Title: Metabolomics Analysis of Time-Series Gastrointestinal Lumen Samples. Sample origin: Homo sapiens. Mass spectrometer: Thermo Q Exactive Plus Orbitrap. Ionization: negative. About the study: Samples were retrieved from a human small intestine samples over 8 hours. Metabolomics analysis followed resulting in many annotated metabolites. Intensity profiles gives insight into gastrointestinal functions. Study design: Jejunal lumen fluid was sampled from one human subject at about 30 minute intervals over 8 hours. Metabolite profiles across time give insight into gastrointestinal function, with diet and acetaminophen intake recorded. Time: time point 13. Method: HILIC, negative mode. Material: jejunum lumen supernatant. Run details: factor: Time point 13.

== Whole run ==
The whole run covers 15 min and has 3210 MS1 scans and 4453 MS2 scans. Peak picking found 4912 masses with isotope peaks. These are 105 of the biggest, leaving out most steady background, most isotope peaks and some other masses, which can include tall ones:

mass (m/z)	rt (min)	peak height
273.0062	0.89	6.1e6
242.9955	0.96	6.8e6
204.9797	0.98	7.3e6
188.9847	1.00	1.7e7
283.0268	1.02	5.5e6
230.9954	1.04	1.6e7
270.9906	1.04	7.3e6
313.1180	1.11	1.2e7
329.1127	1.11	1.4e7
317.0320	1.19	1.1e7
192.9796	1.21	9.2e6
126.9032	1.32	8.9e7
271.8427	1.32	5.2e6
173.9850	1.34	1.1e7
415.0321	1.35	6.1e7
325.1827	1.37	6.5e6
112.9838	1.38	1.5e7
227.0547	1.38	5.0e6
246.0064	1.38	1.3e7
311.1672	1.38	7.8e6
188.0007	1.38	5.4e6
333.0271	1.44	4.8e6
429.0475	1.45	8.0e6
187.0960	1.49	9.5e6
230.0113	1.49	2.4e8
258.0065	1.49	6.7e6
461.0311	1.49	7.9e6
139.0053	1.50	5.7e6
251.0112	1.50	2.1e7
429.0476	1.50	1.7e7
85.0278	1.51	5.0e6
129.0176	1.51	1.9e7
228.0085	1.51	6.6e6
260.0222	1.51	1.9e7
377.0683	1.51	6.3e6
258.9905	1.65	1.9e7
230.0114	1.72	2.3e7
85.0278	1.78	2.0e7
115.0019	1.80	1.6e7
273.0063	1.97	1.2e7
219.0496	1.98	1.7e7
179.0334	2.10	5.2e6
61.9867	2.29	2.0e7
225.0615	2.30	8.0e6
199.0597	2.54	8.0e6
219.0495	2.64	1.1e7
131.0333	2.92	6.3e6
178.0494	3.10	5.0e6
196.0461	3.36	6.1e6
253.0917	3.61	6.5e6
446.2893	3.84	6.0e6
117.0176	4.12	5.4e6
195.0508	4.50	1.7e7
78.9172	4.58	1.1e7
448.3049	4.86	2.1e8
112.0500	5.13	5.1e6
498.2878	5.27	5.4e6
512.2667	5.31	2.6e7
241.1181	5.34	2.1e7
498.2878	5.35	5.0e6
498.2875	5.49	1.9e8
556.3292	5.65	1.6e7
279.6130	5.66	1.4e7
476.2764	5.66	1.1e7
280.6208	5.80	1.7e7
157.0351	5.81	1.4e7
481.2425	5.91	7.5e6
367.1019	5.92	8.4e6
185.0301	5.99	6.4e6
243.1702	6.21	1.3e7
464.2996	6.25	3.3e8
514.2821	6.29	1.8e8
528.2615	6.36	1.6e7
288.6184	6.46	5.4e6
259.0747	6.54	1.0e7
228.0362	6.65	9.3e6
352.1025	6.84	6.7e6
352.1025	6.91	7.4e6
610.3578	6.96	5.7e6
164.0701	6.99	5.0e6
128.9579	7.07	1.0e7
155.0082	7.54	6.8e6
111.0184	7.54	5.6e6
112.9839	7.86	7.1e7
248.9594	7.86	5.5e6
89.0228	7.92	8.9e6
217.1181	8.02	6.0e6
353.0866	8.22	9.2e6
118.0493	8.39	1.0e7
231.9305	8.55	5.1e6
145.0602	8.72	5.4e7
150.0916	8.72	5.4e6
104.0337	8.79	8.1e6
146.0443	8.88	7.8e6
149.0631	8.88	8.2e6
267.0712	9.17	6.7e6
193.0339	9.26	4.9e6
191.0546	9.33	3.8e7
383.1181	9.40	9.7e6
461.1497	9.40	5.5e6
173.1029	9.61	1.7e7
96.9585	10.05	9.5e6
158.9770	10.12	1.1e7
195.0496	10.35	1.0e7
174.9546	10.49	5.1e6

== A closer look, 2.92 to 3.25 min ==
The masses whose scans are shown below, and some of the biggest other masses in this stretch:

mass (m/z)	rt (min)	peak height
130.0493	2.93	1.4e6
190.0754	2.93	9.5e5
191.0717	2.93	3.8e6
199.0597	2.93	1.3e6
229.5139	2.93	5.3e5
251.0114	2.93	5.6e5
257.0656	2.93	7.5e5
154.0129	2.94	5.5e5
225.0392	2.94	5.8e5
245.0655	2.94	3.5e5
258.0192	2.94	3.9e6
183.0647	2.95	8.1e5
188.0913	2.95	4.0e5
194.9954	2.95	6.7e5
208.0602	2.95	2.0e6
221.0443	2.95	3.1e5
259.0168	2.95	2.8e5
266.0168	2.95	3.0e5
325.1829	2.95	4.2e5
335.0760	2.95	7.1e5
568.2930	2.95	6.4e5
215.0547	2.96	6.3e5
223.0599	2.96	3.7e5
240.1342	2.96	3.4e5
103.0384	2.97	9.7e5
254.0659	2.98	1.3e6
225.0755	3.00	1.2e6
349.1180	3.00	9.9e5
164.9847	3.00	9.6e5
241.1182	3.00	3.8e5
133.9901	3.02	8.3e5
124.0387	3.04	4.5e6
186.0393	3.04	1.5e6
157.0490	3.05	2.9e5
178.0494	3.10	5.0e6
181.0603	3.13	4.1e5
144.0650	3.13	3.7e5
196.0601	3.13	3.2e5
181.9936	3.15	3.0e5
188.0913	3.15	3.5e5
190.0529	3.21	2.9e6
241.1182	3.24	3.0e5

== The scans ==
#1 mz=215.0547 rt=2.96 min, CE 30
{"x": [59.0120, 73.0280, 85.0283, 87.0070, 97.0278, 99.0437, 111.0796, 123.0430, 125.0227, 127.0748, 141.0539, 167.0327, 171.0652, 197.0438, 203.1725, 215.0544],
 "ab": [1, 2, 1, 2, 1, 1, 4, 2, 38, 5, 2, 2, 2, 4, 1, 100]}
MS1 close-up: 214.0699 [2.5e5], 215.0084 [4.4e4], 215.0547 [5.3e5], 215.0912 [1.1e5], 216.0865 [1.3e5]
Tentative composition C9H11O6-. Estimated probability 0.76.
Fragment ions:
  m/z 215.0544 C9H11O6- (precursor)
  m/z 197.0438 C9H9O5- (loss of H2O)
  m/z 171.0652 C8H11O4- (loss of CO2)
  m/z 167.0327 C8H7O4- (loss of CH4O2)
  m/z 141.0539 C7H9O3- (loss of C2H2O3)
  m/z 127.0748 C7H11O2- (loss of C2O4)
  m/z 125.0227 C6H5O3- (loss of C3H6O3)
  m/z 123.0430 C7H7O2- (loss of C2H4O4)
  m/z 87.0070 C3H3O3-
  m/z 73.0280 C3H5O2-

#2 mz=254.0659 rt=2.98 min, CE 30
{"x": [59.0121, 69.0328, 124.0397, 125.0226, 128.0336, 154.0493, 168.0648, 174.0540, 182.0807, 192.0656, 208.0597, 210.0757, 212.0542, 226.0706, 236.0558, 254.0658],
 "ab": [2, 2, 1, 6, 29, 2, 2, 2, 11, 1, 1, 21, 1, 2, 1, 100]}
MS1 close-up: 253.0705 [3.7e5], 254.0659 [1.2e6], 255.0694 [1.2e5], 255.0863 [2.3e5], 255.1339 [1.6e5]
Composition C11H12NO6-; not identified further. Estimated probability 1.00. Class: Carboxylic acids and derivatives.
Fragment ions:
  m/z 254.0658 C11H12NO6- (precursor)
  m/z 226.0706 C10H12NO5- (loss of CO)
  m/z 210.0757 C10H12NO4- (loss of CO2)
  m/z 182.0807 C9H12NO3- (loss of C2O3)
  m/z 174.0540 C10H8NO2- (loss of CH4O4)
  m/z 168.0648 C8H10NO3- (loss of C3H2O3)
  m/z 154.0493 C7H8NO3-
  m/z 128.0336 C5H6NO3-
  m/z 125.0226 C6H5O3-
  m/z 69.0328 C4H5O-
  m/z 59.0121 C2H3O2-

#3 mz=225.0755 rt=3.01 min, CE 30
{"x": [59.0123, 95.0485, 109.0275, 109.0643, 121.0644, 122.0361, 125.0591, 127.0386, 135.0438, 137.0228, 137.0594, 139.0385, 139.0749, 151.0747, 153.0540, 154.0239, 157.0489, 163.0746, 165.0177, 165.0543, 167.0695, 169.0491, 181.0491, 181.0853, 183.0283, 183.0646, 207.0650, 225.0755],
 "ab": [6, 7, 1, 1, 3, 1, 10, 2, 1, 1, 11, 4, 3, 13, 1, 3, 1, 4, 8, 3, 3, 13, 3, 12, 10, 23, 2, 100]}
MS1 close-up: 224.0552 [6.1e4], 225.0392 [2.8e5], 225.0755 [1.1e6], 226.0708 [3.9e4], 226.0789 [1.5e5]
Composition C11H13O5-; not identified further. Estimated probability 1.00.
Fragment ions:
  m/z 225.0755 C11H13O5- (precursor)
  m/z 207.0650 C11H11O4- (loss of H2O)
  m/z 183.0646 C9H11O4- (loss of C2H2O)
  m/z 183.0283 C8H7O5- (loss of C3H6)
  m/z 181.0853 C10H13O3- (loss of CO2)
  m/z 181.0491 C9H9O4- (loss of C2H4O)
  m/z 169.0491 C8H9O4- (loss of C3H4O)
  m/z 167.0695 C9H11O3- (loss of C2H2O2)
  m/z 165.0543 C9H9O3- (loss of C2H4O2)
  m/z 165.0177 C8H5O4- (loss of C3H8O)
  m/z 163.0746 C10H11O2- (loss of CH2O3)
  m/z 157.0489 C7H9O4- (loss of C4H4O)
  m/z 153.0540 C8H9O3- (loss of C3H4O2)
  m/z 151.0747 C9H11O2- (loss of C2H2O3)
  m/z 139.0749 C8H11O2- (loss of C3H2O3)
  m/z 139.0385 C7H7O3- (loss of C4H6O2)
  m/z 137.0594 C8H9O2- (loss of C3H4O3)
  m/z 137.0228 C7H5O3- (loss of C4H8O2)
  m/z 135.0438 C8H7O2- (loss of C3H6O3)
  m/z 127.0386 C6H7O3- (loss of C5H6O2)
  m/z 125.0591 C7H9O2-
  m/z 121.0644 C8H9O-
  m/z 109.0643 C7H9O-
  m/z 109.0275 C6H5O2-
  m/z 95.0485 C6H7O-
  m/z 59.0123 C2H3O2-

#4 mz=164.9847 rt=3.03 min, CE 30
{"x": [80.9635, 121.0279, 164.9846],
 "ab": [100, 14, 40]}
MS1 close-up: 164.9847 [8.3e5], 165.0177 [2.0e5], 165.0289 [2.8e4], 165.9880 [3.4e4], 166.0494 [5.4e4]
Ion C4H5O5S-, likely [M-H]- of C4H6O5S; structure open. Estimated probability 0.99.
Candidates for C4H6O5S [M-H]-, with the chance of each:
  5-oxooxolane-3-sulfonic acid, O=C1CC(S(=O)(=O)O)CO1, p=0.20
  5-oxooxolane-2-sulfonic acid, O=C1CCC(S(=O)(=O)O)O1, p=0.10
  2-oxooxolane-3-sulfonic acid, O=C1OCCC1S(=O)(=O)O, p=0.04
  something else, p=0.66
Fragment ions:
  m/z 164.9846 C4H5O5S- (precursor)
  m/z 80.9635 HO3S- (loss of C4H4O2)

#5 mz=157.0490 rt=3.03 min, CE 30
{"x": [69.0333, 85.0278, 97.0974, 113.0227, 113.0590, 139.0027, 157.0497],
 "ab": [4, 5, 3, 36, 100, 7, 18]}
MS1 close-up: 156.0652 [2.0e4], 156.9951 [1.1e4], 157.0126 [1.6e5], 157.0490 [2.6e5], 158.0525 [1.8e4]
Composition C7H9O4-; not identified further. Estimated probability 0.91.
Fragment ions:
  m/z 157.0497 C7H9O4- (precursor)
  m/z 113.0590 C6H9O2- (loss of CO2)
  m/z 113.0227 C5H5O3- (loss of C2H4O)
  m/z 85.0278 C4H5O2- (loss of C3H4O2)

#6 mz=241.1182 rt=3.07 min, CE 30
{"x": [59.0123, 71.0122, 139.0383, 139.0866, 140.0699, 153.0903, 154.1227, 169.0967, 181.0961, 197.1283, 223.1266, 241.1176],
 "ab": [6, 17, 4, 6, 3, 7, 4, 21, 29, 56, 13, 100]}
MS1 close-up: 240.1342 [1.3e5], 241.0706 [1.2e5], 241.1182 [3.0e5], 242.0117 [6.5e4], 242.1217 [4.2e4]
Composition C11H17N2O4-; not identified further. Estimated probability 1.00.
Fragment ions:
  m/z 241.1176 C11H17N2O4- (precursor)
  m/z 197.1283 C10H17N2O2- (loss of CO2)
  m/z 181.0961 C9H13N2O2- (loss of C2H4O2)
  m/z 169.0967 C8H13N2O2- (loss of C3H4O2)
  m/z 154.1227 C9H16NO- (loss of C2HNO3)
  m/z 153.0903 C9H13O2- (loss of C2H4N2O2)
  m/z 140.0699 C7H10NO2-
  m/z 139.0866 C7H11N2O-
  m/z 139.0383 C7H7O3-
  m/z 71.0122 C3H3O2-
  m/z 59.0123 C2H3O2-

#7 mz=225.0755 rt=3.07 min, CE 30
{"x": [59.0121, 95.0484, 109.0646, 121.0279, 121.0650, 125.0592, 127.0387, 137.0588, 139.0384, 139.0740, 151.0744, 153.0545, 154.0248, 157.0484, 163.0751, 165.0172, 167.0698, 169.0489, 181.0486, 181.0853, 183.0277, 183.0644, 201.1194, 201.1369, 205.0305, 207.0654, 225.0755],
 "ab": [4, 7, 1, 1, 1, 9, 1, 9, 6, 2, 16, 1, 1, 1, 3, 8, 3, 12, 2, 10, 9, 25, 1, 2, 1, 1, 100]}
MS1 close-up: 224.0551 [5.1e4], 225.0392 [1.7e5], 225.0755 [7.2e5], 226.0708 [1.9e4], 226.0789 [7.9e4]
Ion C11H13O5-, likely [M-H]- of C11H14O5; structure open. Estimated probability 0.93.
Fragment ions:
  m/z 225.0755 C11H13O5- (precursor)
  m/z 207.0654 C11H11O4- (loss of H2O)
  m/z 183.0644 C9H11O4- (loss of C2H2O)
  m/z 183.0277 C8H7O5- (loss of C3H6)
  m/z 181.0853 C10H13O3- (loss of CO2)
  m/z 181.0486 C9H9O4- (loss of C2H4O)
  m/z 169.0489 C8H9O4- (loss of C3H4O)
  m/z 167.0698 C9H11O3- (loss of C2H2O2)
  m/z 165.0172 C8H5O4- (loss of C3H8O)
  m/z 163.0751 C10H11O2- (loss of CH2O3)
  m/z 157.0484 C7H9O4- (loss of C4H4O)
  m/z 153.0545 C8H9O3- (loss of C3H4O2)
  m/z 151.0744 C9H11O2- (loss of C2H2O3)
  m/z 139.0740 C8H11O2- (loss of C3H2O3)
  m/z 139.0384 C7H7O3- (loss of C4H6O2)
  m/z 137.0588 C8H9O2- (loss of C3H4O3)
  m/z 125.0592 C7H9O2-
  m/z 121.0650 C8H9O-
  m/z 121.0279 C7H5O2-
  m/z 109.0646 C7H9O-
  m/z 95.0484 C6H7O-
  m/z 59.0121 C2H3O2-

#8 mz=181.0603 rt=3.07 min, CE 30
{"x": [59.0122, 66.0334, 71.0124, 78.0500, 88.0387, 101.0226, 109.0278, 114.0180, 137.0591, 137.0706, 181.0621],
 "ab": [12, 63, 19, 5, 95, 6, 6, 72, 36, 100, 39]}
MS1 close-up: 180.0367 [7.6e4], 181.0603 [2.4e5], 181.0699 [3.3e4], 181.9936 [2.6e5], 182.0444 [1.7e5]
Ion C8H9N2O3-, likely [M-H]- of C8H10N2O3; structure open. Estimated probability 0.86.
Candidates for C8H10N2O3 [M-H]-, with the chance of each:
  2-(1H-pyrrole-2-carbonylamino)propanoic acid, CC(NC(=O)c1ccc[nH]1)C(=O)O, p=0.06
  2-(1H-pyrrole-3-carbonylamino)propanoic acid, CC(NC(=O)c1cc[nH]c1)C(=O)O (in silico), p=0.04
  something else, p=0.90
Fragment ions:
  m/z 181.0621 C8H9N2O3- (precursor)
  m/z 137.0706 C7H9N2O- (loss of CO2)
  m/z 114.0180 C4H4NO3- (loss of C4H5N)
  m/z 109.0278 C6H5O2- (loss of C2H4N2O)
  m/z 101.0226 C4H5O3- (loss of C4H4N2)
  m/z 88.0387 C3H6NO2- (loss of C5H3NO)
  m/z 71.0124 C3H3O2-
  m/z 66.0334 C4H4N-
  m/z 59.0122 C2H3O2-

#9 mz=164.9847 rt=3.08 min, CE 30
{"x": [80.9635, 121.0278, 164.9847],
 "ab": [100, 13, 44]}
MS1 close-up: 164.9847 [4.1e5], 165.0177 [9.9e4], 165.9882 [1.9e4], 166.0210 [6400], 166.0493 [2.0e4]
Ion C4H5O5S-, likely [M-H]- of C4H6O5S; structure open. Estimated probability 0.99.
Candidates for C4H6O5S [M-H]-, with the chance of each:
  5-oxooxolane-3-sulfonic acid, O=C1CC(S(=O)(=O)O)CO1, p=0.20
  5-oxooxolane-2-sulfonic acid, O=C1CCC(S(=O)(=O)O)O1, p=0.10
  2-oxooxolane-3-sulfonic acid, O=C1OCCC1S(=O)(=O)O, p=0.04
  something else, p=0.66
Fragment ions:
  m/z 164.9847 C4H5O5S- (precursor)
  m/z 80.9635 HO3S- (loss of C4H4O2)

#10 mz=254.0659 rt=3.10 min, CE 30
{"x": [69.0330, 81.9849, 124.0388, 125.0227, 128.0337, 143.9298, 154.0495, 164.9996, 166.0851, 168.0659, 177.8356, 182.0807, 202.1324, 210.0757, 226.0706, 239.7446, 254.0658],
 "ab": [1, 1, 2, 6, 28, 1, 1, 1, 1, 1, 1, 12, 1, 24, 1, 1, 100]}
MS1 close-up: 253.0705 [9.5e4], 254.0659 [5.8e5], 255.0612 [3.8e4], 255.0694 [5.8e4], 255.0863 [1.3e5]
Composition C11H12NO6-; not identified further. Estimated probability 1.00.
Fragment ions:
  m/z 254.0658 C11H12NO6- (precursor)
  m/z 226.0706 C10H12NO5- (loss of CO)
  m/z 210.0757 C10H12NO4- (loss of CO2)
  m/z 182.0807 C9H12NO3- (loss of C2O3)
  m/z 168.0659 C8H10NO3- (loss of C3H2O3)
  m/z 154.0495 C7H8NO3-
  m/z 128.0337 C5H6NO3-
  m/z 125.0227 C6H5O3-
  m/z 124.0388 C6H6NO2-
  m/z 69.0330 C4H5O-

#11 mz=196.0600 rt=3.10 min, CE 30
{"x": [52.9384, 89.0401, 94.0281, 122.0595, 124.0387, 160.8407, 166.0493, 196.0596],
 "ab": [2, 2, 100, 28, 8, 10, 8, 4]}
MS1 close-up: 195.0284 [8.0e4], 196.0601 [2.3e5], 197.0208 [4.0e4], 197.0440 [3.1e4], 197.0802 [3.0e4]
Ion C9H10NO4-, likely [M-H]- of C9H11NO4; structure open. Estimated probability 0.92.
Candidates for C9H11NO4 [M-H]-, with the chance of each:
  alapyridaine, CC(C(=O)[O-])[n+]1cc(O)ccc1CO, p=0.06
  2-[2-formyl-5-(hydroxymethyl)pyrrol-1-yl]propanoic acid, CC(C(=O)O)n1c(C=O)ccc1CO (in silico), p=0.03
  CCn1cc(C(=O)O)c(=O)cc1CO (in silico), p=0.03
  something else, p=0.88
Fragment ions:
  m/z 196.0596 C9H10NO4- (precursor)
  m/z 166.0493 C8H8NO3- (loss of CH2O)
  m/z 124.0387 C6H6NO2- (loss of C3H4O2)
  m/z 122.0595 C7H8NO- (loss of C2H2O3)
  m/z 94.0281 C5H4NO-

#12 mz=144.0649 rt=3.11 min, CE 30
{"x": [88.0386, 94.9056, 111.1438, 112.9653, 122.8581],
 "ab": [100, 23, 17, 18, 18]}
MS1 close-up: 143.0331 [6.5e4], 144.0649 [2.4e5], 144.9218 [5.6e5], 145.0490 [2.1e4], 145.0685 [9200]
Fragments with one fitting formula: 88.0386 C3H6NO2-. Ranked ion formulas (unconfirmed): C6H10NO3-, score 0.49.

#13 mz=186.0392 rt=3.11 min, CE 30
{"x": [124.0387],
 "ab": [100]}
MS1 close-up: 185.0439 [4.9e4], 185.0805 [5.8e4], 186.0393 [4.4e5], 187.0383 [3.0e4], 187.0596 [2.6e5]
Tentative composition C7H8NO5-. A better scan would help confirm this. Estimated probability 0.83.
Fragment ions:
  m/z 124.0387 C6H6NO2- (loss of CH2O3)

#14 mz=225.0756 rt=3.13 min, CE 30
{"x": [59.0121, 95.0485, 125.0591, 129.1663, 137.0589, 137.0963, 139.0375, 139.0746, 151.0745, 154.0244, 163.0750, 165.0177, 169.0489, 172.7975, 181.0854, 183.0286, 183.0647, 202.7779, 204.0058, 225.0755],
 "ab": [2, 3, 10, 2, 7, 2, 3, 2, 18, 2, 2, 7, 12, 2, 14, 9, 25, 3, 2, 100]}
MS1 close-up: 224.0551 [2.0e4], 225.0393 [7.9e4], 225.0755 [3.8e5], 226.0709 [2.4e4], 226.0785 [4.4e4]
Ion C11H13O5-, likely [M-H]- of C11H14O5; structure open. Estimated probability 0.92.
Fragment ions:
  m/z 225.0755 C11H13O5- (precursor)
  m/z 183.0647 C9H11O4- (loss of C2H2O)
  m/z 183.0286 C8H7O5- (loss of C3H6)
  m/z 181.0854 C10H13O3- (loss of CO2)
  m/z 169.0489 C8H9O4- (loss of C3H4O)
  m/z 165.0177 C8H5O4- (loss of C3H8O)
  m/z 163.0750 C10H11O2- (loss of CH2O3)
  m/z 151.0745 C9H11O2- (loss of C2H2O3)
  m/z 139.0746 C8H11O2- (loss of C3H2O3)
  m/z 139.0375 C7H7O3- (loss of C4H6O2)
  m/z 137.0963 C9H13O- (loss of C2O4)
  m/z 137.0589 C8H9O2- (loss of C3H4O3)
  m/z 125.0591 C7H9O2-
  m/z 95.0485 C6H7O-
  m/z 59.0121 C2H3O2-

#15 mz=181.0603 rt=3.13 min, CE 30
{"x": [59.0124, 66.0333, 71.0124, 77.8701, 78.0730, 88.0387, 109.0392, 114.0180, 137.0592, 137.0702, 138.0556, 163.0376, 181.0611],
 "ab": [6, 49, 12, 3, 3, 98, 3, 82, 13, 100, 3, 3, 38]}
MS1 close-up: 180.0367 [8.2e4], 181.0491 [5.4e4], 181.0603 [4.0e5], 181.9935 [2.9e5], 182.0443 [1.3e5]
Tentative composition C8H9N2O3-. Estimated probability 0.86.
Fragment ions:
  m/z 181.0611 C8H9N2O3- (precursor)
  m/z 137.0702 C7H9N2O- (loss of CO2)
  m/z 114.0180 C4H4NO3- (loss of C4H5N)
  m/z 88.0387 C3H6NO2- (loss of C5H3NO)
  m/z 71.0124 C3H3O2-
  m/z 66.0333 C4H4N-
  m/z 59.0124 C2H3O2-

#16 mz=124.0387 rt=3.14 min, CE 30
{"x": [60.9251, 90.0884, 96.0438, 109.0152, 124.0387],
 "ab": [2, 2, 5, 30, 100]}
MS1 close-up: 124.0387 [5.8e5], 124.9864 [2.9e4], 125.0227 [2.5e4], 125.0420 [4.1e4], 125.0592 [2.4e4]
Ion C6H6NO2-, likely [M-H]- of C6H7NO2; structure open. A better scan would help confirm this. Estimated probability 0.80.
Fragment ions:
  m/z 124.0387 C6H6NO2- (precursor)
  m/z 96.0438 C5H6NO- (loss of CO)

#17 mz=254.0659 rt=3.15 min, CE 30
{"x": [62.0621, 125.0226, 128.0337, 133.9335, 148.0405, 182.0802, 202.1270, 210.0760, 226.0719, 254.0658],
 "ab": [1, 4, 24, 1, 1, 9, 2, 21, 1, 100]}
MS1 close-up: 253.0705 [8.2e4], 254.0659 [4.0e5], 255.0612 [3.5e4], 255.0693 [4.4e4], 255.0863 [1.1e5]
Ion C11H12NO6-, likely [M-H]- of C11H13NO6; structure open. Estimated probability 0.97. Class: Carboxylic acids and derivatives.
Candidates for C11H13NO6 [M-H]-, with the chance of each:
  2-[(2-methylfuran-3-carbonyl)amino]pentanedioic acid, Cc1occc1C(=O)NC(CCC(=O)O)C(=O)O, p=0.17
  something else, p=0.83
Fragment ions:
  m/z 254.0658 C11H12NO6- (precursor)
  m/z 210.0760 C10H12NO4- (loss of CO2)
  m/z 182.0802 C9H12NO3- (loss of C2O3)
  m/z 128.0337 C5H6NO3-
  m/z 125.0226 C6H5O3-

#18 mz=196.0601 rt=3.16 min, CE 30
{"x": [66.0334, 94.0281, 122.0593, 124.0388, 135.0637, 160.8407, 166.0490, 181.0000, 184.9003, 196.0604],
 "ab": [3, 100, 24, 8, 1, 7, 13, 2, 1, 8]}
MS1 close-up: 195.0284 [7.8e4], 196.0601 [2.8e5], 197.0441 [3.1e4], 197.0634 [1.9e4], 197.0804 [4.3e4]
Ion C9H10NO4-, likely [M-H]- of C9H11NO4; structure open. Estimated probability 0.93.
Candidates for C9H11NO4 [M-H]-, with the chance of each:
  alapyridaine, CC(C(=O)[O-])[n+]1cc(O)ccc1CO, p=0.06
  2-[2-formyl-5-(hydroxymethyl)pyrrol-1-yl]propanoic acid, CC(C(=O)O)n1c(C=O)ccc1CO (in silico), p=0.03
  CCn1cc(C(=O)O)c(=O)cc1CO (in silico), p=0.03
  something else, p=0.88
Fragment ions:
  m/z 196.0604 C9H10NO4- (precursor)
  m/z 166.0490 C8H8NO3- (loss of CH2O)
  m/z 124.0388 C6H6NO2- (loss of C3H4O2)
  m/z 122.0593 C7H8NO- (loss of C2H2O3)
  m/z 94.0281 C5H4NO-

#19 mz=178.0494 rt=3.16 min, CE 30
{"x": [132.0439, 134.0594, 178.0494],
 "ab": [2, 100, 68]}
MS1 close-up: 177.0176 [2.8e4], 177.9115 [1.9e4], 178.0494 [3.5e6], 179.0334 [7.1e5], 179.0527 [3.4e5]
[M-H]- of C9H9NO3; best candidate, uncertain: Hippuric acid, O=C(O)CNC(=O)c1ccccc1. Estimated probability 0.69.
Candidates for C9H9NO3 [M-H]-, with the chance of each:
  Hippuric acid, O=C(O)CNC(=O)c1ccccc1, p=0.69
  something else, p=0.31
Fragment ions:
  m/z 178.0494 C9H8NO3- (precursor)
  m/z 134.0594 C8H8NO- (loss of CO2)

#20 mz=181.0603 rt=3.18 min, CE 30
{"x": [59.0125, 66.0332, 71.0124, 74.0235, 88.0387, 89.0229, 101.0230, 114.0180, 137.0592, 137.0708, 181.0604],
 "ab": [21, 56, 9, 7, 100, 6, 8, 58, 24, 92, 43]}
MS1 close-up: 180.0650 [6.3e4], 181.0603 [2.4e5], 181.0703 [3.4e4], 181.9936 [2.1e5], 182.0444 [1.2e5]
Ion C8H9N2O3-, likely [M-H]- of C8H10N2O3; structure open. Estimated probability 0.86.
Candidates for C8H10N2O3 [M-H]-, with the chance of each:
  2-(1H-pyrrole-2-carbonylamino)propanoic acid, CC(NC(=O)c1ccc[nH]1)C(=O)O, p=0.06
  2-(1H-pyrrole-3-carbonylamino)propanoic acid, CC(NC(=O)c1cc[nH]c1)C(=O)O (in silico), p=0.04
  something else, p=0.90
Fragment ions:
  m/z 181.0604 C8H9N2O3- (precursor)
  m/z 137.0708 C7H9N2O- (loss of CO2)
  m/z 114.0180 C4H4NO3- (loss of C4H5N)
  m/z 101.0230 C4H5O3- (loss of C4H4N2)
  m/z 89.0229 C3H5O3- (loss of C5H4N2)
  m/z 88.0387 C3H6NO2- (loss of C5H3NO)
  m/z 74.0235 C2H4NO2-
  m/z 71.0124 C3H3O2-
  m/z 66.0332 C4H4N-
  m/z 59.0125 C2H3O2-

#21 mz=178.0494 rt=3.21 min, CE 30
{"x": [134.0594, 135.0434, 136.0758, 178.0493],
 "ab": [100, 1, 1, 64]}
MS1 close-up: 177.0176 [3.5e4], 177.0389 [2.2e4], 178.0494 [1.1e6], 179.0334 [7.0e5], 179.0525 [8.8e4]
Ion C9H8NO3-, likely [M-H]- of C9H9NO3; structure open. Estimated probability 0.71.
Candidates for C9H9NO3 [M-H]-, with the chance of each:
  4-Acetamidobenzoic acid, CC(=O)Nc1ccc(C(=O)O)cc1, p=0.34
  something else, p=0.66
Fragment ions:
  m/z 178.0493 C9H8NO3- (precursor)
  m/z 134.0594 C8H8NO- (loss of CO2)

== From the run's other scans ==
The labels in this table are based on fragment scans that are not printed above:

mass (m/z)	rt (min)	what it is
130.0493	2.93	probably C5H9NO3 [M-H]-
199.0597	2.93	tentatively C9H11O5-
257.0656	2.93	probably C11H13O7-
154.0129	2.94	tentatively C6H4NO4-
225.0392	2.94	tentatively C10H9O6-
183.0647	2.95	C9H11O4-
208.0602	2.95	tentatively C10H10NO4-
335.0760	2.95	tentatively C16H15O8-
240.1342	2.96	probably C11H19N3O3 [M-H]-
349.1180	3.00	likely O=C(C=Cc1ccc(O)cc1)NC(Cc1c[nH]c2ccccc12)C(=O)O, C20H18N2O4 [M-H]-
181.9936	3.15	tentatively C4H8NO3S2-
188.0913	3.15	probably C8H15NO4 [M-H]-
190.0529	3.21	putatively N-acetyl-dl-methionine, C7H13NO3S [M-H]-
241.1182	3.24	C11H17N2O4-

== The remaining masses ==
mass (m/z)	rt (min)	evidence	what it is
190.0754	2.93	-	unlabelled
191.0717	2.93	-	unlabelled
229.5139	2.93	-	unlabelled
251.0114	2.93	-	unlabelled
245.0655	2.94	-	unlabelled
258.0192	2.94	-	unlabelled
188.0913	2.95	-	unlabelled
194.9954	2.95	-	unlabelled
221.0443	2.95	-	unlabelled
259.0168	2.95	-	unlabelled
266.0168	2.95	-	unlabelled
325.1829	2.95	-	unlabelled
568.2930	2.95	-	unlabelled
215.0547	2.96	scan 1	tentatively C9H11O6-
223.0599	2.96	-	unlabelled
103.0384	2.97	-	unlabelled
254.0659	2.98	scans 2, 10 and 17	probably C11H13NO6 [M-H]-
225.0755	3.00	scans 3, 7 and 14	probably C11H14O5 [M-H]-
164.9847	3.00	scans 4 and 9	probably C4H6O5S [M-H]-
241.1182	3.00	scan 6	C11H17N2O4-
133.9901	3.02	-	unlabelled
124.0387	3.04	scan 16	probably C6H7NO2 [M-H]-
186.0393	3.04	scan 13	tentatively C7H8NO5-
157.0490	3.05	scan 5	C7H9O4-
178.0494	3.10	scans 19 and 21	tentatively Hippuric acid, C9H9NO3 [M-H]-
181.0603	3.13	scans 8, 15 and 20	probably C8H10N2O3 [M-H]-
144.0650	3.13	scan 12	unlabelled
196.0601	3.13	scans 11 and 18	probably C9H11NO4 [M-H]-